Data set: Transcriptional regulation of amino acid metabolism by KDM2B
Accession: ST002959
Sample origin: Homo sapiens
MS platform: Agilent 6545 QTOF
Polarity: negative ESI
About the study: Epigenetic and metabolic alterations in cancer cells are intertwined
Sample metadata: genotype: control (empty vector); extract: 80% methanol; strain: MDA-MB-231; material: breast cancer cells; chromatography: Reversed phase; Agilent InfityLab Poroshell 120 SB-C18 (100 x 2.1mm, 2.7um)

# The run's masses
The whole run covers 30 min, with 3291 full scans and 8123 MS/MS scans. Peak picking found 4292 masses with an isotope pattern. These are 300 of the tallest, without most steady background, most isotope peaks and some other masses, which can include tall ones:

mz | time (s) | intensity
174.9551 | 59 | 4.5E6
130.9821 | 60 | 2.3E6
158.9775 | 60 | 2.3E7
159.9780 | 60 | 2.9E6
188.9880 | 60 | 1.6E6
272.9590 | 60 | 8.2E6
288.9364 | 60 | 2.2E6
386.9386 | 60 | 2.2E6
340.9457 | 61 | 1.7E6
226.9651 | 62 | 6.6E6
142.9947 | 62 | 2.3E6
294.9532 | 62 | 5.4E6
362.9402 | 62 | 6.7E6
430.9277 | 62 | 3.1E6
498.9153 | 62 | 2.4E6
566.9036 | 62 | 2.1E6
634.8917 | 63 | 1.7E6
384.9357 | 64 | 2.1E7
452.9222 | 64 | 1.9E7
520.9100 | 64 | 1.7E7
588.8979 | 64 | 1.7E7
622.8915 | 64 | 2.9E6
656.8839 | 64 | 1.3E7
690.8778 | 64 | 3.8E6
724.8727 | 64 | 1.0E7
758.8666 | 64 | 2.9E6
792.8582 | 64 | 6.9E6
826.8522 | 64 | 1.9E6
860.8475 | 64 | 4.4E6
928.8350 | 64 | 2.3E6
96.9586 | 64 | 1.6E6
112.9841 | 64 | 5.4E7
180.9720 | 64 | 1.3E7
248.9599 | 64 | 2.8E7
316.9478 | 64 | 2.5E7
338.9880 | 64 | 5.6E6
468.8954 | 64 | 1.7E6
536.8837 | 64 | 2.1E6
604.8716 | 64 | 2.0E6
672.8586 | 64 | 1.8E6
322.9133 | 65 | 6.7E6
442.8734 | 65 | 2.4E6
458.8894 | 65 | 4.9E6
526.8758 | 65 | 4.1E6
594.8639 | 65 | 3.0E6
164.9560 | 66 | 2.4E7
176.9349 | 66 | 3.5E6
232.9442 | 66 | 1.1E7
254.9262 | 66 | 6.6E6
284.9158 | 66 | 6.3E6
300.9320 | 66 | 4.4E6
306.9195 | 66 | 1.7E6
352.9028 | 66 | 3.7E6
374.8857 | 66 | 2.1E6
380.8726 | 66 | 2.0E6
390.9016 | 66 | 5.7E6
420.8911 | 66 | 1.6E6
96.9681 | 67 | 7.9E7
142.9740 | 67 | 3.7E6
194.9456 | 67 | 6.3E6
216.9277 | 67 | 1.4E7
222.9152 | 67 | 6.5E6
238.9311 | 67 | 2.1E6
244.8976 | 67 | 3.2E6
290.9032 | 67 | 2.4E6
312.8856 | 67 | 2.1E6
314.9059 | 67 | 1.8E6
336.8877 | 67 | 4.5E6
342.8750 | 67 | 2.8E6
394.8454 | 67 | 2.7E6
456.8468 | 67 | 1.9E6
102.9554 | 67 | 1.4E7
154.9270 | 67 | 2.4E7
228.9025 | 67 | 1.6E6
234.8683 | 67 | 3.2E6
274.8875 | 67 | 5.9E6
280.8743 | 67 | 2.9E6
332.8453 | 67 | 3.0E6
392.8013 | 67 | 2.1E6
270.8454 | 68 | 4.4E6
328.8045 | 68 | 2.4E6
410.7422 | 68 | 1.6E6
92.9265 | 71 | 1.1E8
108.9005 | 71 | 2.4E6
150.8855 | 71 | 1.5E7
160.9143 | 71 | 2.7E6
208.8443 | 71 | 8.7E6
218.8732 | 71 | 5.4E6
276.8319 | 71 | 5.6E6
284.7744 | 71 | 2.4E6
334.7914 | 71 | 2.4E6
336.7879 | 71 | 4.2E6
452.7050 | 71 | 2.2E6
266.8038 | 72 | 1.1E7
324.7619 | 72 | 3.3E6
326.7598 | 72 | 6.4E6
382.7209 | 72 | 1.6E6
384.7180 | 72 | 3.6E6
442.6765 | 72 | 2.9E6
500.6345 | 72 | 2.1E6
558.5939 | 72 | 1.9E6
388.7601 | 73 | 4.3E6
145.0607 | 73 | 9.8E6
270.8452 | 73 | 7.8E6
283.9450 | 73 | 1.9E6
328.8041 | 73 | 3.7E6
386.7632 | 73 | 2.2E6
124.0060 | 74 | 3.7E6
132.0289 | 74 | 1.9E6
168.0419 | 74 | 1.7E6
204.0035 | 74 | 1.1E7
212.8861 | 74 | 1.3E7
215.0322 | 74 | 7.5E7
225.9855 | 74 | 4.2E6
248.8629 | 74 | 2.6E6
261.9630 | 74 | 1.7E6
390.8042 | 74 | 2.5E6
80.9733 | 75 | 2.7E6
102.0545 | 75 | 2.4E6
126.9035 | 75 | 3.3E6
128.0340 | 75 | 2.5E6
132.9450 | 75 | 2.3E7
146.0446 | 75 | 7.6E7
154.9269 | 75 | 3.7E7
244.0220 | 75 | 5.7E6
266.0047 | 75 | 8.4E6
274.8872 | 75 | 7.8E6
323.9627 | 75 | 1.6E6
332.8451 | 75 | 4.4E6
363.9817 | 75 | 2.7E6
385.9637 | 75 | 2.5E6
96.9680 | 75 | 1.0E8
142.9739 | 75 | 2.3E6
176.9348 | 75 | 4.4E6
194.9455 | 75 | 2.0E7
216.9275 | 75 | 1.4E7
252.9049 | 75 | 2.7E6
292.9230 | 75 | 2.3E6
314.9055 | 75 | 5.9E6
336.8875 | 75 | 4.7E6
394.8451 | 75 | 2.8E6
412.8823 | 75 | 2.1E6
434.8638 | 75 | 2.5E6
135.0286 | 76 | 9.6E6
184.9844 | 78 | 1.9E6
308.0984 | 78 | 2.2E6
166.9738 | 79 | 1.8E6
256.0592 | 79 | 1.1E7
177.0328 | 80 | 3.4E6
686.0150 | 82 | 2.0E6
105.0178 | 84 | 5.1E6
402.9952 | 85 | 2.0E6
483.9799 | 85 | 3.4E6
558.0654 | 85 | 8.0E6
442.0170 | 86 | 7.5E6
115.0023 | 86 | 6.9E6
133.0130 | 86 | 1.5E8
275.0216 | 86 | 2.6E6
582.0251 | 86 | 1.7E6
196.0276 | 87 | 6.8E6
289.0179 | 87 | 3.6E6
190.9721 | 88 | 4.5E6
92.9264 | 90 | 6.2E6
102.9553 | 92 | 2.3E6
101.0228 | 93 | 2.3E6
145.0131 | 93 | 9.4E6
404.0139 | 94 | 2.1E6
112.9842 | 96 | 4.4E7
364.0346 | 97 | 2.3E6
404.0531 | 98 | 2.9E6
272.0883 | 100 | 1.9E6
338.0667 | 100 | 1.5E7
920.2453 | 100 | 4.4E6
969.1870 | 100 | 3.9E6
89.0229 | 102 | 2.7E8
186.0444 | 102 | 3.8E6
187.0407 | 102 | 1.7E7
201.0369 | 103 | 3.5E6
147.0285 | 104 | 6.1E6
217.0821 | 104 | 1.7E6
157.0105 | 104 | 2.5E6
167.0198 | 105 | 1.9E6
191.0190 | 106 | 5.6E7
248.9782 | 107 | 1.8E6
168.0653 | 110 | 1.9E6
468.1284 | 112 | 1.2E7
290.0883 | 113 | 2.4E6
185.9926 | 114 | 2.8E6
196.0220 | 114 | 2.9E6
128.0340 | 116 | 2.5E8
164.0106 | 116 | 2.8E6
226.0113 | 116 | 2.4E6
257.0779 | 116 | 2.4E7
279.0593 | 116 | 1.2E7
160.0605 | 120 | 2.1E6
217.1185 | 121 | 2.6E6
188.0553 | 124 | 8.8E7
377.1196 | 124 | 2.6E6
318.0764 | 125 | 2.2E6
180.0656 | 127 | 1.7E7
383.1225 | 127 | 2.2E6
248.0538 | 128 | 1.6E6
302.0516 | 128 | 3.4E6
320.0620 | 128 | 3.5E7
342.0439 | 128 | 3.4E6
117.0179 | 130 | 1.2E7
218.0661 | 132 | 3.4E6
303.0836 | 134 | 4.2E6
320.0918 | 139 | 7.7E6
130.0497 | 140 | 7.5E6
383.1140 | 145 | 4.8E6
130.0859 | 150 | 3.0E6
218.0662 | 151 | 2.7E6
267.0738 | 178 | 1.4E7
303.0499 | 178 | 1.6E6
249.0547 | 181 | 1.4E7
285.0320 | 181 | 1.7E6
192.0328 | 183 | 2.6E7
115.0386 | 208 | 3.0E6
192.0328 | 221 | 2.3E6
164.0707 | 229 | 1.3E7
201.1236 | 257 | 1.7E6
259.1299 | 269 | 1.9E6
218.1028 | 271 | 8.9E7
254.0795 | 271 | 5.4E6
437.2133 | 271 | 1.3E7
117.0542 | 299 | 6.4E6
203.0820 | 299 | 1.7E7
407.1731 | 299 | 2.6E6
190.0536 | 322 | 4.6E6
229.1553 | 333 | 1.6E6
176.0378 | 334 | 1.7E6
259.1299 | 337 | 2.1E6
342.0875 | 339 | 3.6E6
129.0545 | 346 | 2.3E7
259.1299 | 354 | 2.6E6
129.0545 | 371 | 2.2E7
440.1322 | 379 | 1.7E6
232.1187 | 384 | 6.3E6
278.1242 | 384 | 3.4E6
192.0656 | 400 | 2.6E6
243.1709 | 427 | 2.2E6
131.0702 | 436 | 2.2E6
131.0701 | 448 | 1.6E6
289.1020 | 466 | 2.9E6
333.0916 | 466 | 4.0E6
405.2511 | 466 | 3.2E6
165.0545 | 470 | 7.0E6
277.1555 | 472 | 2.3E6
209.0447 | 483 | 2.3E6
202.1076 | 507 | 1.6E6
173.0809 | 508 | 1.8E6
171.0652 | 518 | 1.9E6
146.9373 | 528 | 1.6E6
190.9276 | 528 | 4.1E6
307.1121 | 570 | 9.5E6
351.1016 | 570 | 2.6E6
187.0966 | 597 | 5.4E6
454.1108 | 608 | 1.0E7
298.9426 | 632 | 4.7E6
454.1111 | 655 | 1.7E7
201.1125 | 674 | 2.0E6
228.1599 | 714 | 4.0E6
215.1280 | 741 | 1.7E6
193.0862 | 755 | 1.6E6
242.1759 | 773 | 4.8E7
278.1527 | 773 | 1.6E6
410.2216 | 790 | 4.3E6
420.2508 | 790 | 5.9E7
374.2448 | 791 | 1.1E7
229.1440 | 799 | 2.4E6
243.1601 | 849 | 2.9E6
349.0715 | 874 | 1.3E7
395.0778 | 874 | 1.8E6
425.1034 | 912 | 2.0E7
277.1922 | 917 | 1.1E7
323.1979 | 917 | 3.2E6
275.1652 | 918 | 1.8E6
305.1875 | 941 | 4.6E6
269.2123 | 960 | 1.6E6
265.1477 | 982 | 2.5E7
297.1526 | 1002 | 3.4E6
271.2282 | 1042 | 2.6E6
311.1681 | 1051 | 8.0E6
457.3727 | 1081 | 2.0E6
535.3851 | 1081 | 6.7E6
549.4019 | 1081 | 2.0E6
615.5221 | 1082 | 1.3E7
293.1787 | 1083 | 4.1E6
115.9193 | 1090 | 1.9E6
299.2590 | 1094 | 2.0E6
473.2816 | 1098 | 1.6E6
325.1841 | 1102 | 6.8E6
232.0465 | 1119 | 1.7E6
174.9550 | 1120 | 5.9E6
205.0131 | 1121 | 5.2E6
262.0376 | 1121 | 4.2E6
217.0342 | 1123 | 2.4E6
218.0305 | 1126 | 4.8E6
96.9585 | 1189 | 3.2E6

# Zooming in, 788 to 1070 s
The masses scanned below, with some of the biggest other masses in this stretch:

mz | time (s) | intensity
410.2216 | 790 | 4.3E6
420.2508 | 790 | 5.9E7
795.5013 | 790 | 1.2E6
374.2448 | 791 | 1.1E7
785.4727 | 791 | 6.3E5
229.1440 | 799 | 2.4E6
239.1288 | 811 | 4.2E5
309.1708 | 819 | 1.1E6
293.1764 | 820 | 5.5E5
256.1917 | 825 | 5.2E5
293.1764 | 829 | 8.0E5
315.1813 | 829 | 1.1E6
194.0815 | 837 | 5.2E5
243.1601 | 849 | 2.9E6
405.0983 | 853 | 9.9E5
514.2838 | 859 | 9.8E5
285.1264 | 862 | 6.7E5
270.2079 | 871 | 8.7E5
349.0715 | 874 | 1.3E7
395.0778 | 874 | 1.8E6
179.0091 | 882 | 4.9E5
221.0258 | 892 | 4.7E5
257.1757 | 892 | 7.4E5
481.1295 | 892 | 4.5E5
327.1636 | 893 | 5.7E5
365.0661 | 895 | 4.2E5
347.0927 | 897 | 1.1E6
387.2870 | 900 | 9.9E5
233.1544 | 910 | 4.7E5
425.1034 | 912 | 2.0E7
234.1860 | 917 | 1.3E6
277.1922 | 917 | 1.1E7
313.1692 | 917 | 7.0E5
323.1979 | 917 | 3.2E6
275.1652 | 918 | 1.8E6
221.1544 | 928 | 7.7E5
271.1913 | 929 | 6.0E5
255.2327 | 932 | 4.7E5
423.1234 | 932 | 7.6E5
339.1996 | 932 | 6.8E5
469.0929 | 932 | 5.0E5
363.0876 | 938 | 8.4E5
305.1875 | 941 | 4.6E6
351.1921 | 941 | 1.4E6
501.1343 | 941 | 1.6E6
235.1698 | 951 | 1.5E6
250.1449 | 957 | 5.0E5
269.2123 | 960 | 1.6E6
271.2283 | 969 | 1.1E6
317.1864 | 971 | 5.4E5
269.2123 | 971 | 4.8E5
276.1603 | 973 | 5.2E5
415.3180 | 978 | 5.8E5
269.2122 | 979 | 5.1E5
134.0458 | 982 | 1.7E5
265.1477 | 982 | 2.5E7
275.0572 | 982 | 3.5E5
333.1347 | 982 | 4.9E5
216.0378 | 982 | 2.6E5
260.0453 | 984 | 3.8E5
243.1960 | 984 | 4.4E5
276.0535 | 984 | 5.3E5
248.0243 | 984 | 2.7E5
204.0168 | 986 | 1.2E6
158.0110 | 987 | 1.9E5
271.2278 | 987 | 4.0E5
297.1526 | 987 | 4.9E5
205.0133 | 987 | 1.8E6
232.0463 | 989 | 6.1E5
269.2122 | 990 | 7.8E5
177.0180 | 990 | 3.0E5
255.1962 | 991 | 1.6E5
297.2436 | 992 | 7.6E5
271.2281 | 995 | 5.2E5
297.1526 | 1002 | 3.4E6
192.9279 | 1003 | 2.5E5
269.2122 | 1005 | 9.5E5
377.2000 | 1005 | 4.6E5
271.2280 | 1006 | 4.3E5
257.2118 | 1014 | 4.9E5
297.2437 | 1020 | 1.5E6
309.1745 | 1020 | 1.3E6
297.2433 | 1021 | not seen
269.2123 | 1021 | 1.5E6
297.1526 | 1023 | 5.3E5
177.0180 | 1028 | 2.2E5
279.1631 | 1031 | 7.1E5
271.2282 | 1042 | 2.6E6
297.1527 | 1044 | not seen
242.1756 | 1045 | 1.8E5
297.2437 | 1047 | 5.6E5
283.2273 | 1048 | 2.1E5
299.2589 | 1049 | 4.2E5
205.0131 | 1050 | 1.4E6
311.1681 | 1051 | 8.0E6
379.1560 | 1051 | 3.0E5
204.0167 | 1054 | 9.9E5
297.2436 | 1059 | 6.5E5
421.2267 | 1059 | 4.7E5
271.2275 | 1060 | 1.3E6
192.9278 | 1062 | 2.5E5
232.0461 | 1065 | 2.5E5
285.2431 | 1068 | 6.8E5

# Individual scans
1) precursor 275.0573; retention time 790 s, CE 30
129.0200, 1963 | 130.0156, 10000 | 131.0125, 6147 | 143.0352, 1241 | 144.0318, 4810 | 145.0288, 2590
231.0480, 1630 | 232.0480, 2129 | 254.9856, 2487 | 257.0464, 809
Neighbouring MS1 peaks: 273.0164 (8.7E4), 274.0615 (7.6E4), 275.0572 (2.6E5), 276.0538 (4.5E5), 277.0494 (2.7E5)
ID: Likely nickel adduct ion: NiC12H15N3O-.

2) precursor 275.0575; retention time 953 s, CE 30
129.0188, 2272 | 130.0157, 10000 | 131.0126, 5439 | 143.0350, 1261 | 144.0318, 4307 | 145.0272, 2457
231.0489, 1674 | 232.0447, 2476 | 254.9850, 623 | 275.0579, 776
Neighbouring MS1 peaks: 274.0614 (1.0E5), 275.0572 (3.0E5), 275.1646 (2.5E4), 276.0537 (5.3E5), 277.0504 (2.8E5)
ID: Likely nickel adduct ion: NiC12H15N3O-.

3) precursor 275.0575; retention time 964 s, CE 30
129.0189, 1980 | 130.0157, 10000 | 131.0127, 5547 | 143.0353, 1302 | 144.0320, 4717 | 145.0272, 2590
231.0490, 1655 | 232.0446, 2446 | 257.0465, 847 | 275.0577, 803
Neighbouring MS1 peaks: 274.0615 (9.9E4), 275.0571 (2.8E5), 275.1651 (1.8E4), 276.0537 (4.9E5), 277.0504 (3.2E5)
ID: Likely nickel adduct ion: NiC12H15N3O-.

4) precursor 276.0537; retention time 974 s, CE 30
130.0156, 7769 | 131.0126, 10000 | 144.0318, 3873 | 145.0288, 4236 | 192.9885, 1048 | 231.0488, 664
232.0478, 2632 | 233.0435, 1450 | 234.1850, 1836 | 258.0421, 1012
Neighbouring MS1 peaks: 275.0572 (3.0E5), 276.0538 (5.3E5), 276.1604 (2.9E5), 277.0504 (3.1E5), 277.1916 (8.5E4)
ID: Candidate ion formulas, none certain: C13H11ClN3O2-, score 0.30; C12H11N3O3P-, score 0.11. Mass differences fit H2O to 258.0421.

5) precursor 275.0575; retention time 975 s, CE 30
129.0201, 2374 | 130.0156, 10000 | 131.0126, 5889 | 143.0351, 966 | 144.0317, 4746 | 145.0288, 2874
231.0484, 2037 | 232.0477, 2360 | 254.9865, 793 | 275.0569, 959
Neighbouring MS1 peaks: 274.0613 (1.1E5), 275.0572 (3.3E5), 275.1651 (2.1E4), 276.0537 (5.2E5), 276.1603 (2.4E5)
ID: Likely nickel adduct ion: NiC12H15N3O-.

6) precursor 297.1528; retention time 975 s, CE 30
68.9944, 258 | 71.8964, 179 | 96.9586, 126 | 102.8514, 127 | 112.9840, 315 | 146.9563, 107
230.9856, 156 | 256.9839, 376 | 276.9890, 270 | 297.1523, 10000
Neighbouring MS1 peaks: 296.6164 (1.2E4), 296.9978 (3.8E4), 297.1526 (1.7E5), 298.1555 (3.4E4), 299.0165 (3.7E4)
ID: Ion formula probably C16H25O3S-. A better scan would help confirm this.

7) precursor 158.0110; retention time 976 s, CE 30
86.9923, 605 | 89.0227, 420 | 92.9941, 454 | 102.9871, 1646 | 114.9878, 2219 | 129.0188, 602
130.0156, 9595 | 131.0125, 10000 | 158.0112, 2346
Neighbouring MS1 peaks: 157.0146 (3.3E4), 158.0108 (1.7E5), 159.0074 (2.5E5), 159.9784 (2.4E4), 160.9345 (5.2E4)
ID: Mass differences fit CO to 130.0156.

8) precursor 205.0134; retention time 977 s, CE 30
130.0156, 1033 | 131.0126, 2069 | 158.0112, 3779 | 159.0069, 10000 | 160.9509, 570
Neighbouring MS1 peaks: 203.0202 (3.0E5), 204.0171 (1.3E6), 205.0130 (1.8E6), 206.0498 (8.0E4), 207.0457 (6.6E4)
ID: Ion formula probably C10H5O5-. This ion alone may not settle the call.

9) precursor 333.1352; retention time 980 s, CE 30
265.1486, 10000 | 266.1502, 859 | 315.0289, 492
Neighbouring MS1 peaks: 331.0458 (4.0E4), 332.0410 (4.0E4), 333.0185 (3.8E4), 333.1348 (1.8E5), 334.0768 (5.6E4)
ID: Ion formula C13H26NaO6S-; adduct and structure open. This ion alone may not settle the call.

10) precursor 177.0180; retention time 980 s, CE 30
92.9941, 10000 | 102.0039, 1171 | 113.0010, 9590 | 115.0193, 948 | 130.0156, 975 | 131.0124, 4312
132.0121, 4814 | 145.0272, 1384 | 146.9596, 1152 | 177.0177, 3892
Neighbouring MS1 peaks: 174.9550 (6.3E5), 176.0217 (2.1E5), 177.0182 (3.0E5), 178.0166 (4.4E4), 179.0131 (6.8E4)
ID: Mass differences fit CH2O2 to 131.0124, CH2O2 + H2O to 113.0010.

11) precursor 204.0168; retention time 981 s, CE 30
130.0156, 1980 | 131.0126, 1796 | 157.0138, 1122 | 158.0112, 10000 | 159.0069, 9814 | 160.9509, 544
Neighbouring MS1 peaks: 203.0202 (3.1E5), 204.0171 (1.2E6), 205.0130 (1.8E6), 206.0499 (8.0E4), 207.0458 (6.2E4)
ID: Mass differences fit CH2O2 to 158.0112, C2H2O3 to 130.0156.

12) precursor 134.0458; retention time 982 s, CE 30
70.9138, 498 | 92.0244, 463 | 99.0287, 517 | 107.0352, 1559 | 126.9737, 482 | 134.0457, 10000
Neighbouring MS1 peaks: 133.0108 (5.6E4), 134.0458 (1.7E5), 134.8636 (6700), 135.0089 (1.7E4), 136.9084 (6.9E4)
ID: Ion formula probably C4H8NO4-.

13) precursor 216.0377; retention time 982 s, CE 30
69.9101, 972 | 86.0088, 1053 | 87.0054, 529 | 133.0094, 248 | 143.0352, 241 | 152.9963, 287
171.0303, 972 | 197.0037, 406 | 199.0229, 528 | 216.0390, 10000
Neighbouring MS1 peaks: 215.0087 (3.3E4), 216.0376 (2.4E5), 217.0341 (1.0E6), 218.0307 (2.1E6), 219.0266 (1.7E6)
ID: Not annotated.

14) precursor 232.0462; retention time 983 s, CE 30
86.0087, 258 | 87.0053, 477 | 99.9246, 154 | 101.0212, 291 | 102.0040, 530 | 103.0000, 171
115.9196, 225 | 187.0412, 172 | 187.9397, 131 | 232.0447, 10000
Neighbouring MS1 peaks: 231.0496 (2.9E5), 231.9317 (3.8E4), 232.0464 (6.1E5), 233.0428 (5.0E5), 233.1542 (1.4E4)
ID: Ion formula probably C8H10NO7-. The call may need more than this one scan.

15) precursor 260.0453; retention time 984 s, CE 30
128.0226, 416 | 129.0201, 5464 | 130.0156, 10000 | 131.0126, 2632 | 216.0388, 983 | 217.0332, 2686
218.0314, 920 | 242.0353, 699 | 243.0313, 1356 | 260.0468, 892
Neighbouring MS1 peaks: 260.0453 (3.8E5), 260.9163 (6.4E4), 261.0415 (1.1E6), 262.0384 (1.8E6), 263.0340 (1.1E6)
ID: No annotation.

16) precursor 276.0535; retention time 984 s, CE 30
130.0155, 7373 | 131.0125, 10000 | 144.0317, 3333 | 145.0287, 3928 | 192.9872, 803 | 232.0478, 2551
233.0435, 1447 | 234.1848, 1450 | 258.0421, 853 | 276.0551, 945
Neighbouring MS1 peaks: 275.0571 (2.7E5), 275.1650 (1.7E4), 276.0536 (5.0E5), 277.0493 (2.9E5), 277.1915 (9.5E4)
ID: Candidate ion formulas, none certain: C13H11ClN3O2-, score 0.24.

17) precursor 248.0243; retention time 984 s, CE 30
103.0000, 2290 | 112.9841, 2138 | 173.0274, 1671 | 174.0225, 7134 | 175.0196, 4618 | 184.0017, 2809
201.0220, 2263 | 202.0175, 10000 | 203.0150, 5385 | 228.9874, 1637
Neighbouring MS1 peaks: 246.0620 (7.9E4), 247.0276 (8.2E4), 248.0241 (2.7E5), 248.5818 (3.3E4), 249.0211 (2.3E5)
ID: Mass differences fit CH2O2 to 202.0175, C2H2O3 to 174.0225.

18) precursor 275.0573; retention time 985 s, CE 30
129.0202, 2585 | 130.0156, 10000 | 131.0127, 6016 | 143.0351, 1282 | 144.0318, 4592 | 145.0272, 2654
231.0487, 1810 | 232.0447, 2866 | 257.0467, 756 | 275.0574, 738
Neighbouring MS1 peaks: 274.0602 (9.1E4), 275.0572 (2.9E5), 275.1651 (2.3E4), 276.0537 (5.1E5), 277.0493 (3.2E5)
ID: Likely nickel adduct ion: NiC12H15N3O-.

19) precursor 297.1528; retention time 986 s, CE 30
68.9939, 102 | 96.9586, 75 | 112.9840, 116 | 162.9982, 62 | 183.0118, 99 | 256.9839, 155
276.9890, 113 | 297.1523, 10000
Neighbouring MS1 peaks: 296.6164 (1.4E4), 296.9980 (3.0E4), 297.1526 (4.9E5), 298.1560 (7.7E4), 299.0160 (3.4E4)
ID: Ion formula probably C16H25O3S-. A better scan would help confirm this.

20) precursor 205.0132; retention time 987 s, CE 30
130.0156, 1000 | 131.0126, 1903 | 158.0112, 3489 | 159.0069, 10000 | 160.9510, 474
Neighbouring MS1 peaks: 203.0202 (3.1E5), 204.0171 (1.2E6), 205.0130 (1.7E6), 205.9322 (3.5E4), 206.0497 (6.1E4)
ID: Ion formula probably C10H5O5-. This ion alone may not settle the call.

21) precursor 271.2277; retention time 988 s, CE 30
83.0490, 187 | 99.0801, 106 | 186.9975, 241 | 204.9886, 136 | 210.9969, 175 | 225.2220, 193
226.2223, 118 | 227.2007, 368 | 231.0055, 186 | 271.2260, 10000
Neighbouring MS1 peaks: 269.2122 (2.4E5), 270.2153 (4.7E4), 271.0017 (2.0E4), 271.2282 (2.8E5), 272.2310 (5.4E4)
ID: Ion formula probably C16H31O3-.

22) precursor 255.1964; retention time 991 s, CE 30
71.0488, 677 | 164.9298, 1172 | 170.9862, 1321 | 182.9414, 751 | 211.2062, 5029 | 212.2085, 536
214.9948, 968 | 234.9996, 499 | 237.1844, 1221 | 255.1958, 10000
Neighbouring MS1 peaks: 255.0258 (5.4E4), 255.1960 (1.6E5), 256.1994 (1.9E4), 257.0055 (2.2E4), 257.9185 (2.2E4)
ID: C15H27O3-; most likely C15H28O3 as [M-H]-. No structure assigned.

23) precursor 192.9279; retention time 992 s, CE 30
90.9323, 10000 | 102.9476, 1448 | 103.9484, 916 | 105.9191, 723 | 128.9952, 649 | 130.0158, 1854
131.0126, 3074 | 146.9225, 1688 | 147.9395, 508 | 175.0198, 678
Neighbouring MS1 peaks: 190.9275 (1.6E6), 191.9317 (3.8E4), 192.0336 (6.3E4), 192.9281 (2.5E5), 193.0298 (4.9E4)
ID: Reads as inorganic or metal-containing ion.

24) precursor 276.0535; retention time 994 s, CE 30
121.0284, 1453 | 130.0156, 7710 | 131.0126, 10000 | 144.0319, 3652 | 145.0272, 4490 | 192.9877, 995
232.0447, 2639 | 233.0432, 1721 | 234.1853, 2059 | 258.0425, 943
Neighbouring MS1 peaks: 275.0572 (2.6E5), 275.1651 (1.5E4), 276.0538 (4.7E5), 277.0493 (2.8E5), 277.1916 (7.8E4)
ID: Candidate ion formulas, none certain: C13H11ClN3O2-, score 0.26.

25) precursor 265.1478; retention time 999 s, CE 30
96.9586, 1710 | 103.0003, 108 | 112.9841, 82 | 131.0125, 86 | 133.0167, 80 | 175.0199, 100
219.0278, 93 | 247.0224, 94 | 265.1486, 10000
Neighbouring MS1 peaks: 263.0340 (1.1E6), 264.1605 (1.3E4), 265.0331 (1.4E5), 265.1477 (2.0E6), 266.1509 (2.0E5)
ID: Candidate ion formulas, none certain: C12H25O4S-, score 0.72. Top candidate: [M-H]- of C12H26O4S.

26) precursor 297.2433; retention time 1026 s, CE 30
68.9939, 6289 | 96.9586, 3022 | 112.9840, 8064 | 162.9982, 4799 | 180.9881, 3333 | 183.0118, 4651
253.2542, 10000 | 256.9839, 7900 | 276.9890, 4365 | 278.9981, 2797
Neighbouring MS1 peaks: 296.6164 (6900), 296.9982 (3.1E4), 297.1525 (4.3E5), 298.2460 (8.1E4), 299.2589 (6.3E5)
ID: Ion formula probably C18H33O3-.

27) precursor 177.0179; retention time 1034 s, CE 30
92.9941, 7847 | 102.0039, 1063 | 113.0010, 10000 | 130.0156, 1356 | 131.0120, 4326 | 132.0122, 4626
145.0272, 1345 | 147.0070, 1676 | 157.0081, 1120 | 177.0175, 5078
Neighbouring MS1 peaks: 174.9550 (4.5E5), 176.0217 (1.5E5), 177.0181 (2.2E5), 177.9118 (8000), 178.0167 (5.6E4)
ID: Mass differences fit CH2O to 147.0070, CH2O2 to 131.0120, CH2O2 + H2O to 113.0010.

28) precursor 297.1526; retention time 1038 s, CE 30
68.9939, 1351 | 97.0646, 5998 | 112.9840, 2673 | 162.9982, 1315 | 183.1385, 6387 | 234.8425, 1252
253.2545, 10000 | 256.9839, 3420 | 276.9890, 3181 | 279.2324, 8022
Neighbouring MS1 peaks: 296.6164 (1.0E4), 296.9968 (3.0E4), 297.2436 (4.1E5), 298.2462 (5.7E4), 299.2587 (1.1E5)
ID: Ion formula probably C16H25O3S-. The call may need more than this one scan.

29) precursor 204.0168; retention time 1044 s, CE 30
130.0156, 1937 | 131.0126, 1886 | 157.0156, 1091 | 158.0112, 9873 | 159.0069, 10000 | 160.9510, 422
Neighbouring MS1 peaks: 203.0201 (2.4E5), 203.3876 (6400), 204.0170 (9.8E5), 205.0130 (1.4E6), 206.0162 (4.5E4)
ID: Mass differences fit CH2O2 to 158.0112, C2H2O3 to 130.0156.

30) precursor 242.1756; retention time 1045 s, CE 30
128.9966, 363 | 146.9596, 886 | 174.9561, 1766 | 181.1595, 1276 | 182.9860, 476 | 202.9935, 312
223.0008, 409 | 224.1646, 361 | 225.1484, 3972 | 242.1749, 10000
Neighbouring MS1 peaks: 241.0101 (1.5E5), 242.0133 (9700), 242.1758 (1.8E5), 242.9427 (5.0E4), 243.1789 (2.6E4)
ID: Ion formula probably C13H24NO3-. The call may need more than this one scan.

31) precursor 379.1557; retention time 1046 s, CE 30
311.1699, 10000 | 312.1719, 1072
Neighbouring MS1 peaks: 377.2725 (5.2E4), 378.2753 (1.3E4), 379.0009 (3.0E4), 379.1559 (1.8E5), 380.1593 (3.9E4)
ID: Ion formula probably C18H28NaO5S-. This ion alone may not settle the call.

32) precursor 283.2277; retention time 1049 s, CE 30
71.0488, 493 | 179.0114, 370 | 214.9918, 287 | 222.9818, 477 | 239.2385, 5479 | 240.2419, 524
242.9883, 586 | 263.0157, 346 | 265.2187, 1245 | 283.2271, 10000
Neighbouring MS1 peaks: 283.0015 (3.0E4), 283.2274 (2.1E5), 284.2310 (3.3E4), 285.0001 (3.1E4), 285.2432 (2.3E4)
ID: C17H31O3-; most likely C17H32O3 as [M-H]-. No structure assigned.

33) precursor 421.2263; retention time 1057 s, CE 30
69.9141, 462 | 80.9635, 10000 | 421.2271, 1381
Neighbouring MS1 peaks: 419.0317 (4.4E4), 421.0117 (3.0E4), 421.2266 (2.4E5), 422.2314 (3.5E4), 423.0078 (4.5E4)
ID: Ion formula C20H37O7S-; adduct and structure open. Much of the strong signal is not assigned to this ion.

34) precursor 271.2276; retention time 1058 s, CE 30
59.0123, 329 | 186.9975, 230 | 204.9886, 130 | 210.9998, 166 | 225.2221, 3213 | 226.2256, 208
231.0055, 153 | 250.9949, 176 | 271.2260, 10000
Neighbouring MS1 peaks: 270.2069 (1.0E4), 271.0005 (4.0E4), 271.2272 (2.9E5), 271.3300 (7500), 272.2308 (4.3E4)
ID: Ion formula probably C16H31O3-. The call may need more than this one scan.

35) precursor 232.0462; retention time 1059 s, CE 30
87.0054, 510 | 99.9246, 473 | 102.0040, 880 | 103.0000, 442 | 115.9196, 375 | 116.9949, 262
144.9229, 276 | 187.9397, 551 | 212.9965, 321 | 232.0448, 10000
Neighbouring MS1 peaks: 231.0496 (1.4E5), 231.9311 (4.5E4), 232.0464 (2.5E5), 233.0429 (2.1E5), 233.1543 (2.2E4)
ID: Ion formula probably C8H10NO7-. The call may need more than this one scan.

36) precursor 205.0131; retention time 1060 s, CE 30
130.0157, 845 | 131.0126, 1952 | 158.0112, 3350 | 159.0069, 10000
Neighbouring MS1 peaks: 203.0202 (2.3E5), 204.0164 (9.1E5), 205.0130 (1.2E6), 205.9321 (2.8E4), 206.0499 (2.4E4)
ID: Ion formula probably C10H5O5-. This ion alone may not settle the call.

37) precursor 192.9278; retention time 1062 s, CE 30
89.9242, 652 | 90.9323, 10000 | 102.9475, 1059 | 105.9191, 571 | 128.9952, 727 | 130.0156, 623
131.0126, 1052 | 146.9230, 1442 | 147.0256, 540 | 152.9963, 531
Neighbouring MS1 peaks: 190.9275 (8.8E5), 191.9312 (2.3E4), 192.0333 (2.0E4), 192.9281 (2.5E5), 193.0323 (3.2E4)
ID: Reads as inorganic or metal-containing ion.

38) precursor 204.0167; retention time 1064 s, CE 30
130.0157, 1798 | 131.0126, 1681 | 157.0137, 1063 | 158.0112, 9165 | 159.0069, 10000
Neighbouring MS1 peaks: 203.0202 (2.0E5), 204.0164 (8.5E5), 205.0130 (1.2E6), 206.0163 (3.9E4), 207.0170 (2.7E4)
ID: Mass differences fit CH2O2 to 158.0112, C2H2O3 to 130.0157.

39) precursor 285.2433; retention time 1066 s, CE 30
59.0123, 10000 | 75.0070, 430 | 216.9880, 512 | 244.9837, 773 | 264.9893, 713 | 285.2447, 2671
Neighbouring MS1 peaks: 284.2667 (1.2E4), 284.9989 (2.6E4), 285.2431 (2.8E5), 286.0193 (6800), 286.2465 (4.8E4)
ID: Ion formula C17H33O3-; adduct and structure open. Much of the strong signal is not assigned to this ion.

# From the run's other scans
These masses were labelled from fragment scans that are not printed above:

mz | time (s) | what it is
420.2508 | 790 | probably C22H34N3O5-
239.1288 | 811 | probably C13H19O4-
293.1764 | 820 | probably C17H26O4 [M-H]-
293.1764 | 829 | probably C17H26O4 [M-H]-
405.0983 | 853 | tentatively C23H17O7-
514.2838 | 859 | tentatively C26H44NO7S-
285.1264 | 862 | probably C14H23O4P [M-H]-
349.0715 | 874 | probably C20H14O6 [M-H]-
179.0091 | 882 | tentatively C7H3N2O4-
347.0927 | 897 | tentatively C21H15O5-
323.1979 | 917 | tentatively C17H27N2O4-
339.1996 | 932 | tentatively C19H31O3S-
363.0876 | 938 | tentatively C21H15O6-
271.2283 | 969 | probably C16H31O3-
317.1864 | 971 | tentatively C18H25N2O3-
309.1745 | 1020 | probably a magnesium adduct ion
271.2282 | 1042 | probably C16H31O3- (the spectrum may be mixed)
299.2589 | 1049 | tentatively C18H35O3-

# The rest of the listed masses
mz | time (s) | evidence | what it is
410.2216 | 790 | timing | probably [M+Cl]- of the molecule that gives 420.2508 (C21H33N3O3)
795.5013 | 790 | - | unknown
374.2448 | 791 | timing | probably [M-H]- of the molecule that gives 420.2508 (C21H33N3O3)
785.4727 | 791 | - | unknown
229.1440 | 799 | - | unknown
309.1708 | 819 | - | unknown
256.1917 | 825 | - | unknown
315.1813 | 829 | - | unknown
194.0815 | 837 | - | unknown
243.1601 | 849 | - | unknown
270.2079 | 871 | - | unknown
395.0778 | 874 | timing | probably [M+HCOO]- of the molecule that gives 349.0715 (C20H14O6)
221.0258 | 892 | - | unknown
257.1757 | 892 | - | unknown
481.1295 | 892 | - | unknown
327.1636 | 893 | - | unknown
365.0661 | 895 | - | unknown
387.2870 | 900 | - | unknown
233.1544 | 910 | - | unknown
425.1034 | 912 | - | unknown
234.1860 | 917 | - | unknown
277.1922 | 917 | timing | probably [M-H]- of the molecule that gives 323.1979 (tentatively C16H26N2O2)
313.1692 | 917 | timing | probably [M+Cl]- of the molecule that gives 323.1979 (tentatively C16H26N2O2)
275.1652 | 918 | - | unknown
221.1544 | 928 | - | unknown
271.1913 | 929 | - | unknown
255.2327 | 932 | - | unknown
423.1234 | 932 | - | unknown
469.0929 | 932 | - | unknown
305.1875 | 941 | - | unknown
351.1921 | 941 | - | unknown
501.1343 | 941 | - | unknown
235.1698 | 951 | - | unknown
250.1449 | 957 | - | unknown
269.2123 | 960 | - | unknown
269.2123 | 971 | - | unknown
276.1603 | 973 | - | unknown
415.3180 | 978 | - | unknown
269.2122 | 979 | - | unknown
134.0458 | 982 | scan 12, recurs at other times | tentatively C4H8NO4- (perhaps background, or a peak's tail)
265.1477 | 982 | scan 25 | unknown
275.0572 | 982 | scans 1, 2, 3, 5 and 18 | probably a nickel adduct ion
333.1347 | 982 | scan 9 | probably C13H26NaO6S-
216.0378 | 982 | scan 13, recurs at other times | unknown (perhaps background, or a peak's tail)
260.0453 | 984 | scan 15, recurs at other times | unknown (perhaps background, or a peak's tail)
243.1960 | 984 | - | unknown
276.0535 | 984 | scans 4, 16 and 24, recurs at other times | unknown (perhaps background, or a peak's tail)
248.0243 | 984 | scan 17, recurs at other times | unknown (perhaps background, or a peak's tail)
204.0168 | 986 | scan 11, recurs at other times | unknown (perhaps background, or a peak's tail)
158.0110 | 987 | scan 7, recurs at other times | unknown (perhaps background, or a peak's tail)
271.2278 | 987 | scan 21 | tentatively C16H31O3-
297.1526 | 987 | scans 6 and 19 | tentatively C16H25O3S-
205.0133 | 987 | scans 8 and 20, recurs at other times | tentatively C10H5O5- (perhaps background, or a peak's tail)
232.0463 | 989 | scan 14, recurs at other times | tentatively C8H10NO7- (perhaps background, or a peak's tail)
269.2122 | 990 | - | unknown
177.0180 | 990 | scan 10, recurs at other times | unknown (perhaps background, or a peak's tail)
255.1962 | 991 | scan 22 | probably C15H28O3 [M-H]-
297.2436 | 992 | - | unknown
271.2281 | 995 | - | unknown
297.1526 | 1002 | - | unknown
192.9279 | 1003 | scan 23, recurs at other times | probably an inorganic or metal-containing ion (perhaps background, or a peak's tail)
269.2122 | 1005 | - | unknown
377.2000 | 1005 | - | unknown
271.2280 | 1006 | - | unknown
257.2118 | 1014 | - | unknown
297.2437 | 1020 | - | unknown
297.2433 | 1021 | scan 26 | tentatively C18H33O3- (not in the survey scan, so doubtful)
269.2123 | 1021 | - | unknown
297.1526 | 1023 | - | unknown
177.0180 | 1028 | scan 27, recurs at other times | unknown (perhaps background, or a peak's tail)
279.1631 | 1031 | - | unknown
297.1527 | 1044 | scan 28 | tentatively C16H25O3S- (not in the survey scan, so doubtful)
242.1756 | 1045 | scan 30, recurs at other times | tentatively C13H24NO3- (perhaps background, or a peak's tail)
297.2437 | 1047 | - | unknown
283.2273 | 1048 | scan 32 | probably C17H32O3 [M-H]-
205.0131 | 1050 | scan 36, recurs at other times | tentatively C10H5O5- (perhaps background, or a peak's tail)
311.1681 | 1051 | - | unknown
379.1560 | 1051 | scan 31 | tentatively C18H28NaO5S-
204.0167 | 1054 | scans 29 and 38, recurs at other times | unknown (perhaps background, or a peak's tail)
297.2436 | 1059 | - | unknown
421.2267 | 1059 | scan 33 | probably C20H37O7S- (the spectrum may be mixed)
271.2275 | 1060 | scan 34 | tentatively C16H31O3-
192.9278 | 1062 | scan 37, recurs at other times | probably an inorganic or metal-containing ion (perhaps background, or a peak's tail)
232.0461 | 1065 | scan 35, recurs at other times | tentatively C8H10NO7- (perhaps background, or a peak's tail)
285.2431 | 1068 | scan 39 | probably C17H33O3- (the spectrum may be mixed)

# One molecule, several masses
- At 790 s, 3 masses probably come from one molecule, C21H33N3O3: 420.2508 [M+HCOO]-, 374.2448 [M-H]- and 410.2216 [M+Cl]-.
- At 874 s, 2 masses probably come from one molecule, C20H14O6: 349.0715 [M-H]- and 395.0778 [M+HCOO]-.
- At 917 s, 3 masses probably come from one molecule, C16H26N2O2: 323.1979 [M+HCOO]-, 277.1922 [M-H]- and 313.1692 [M+Cl]-.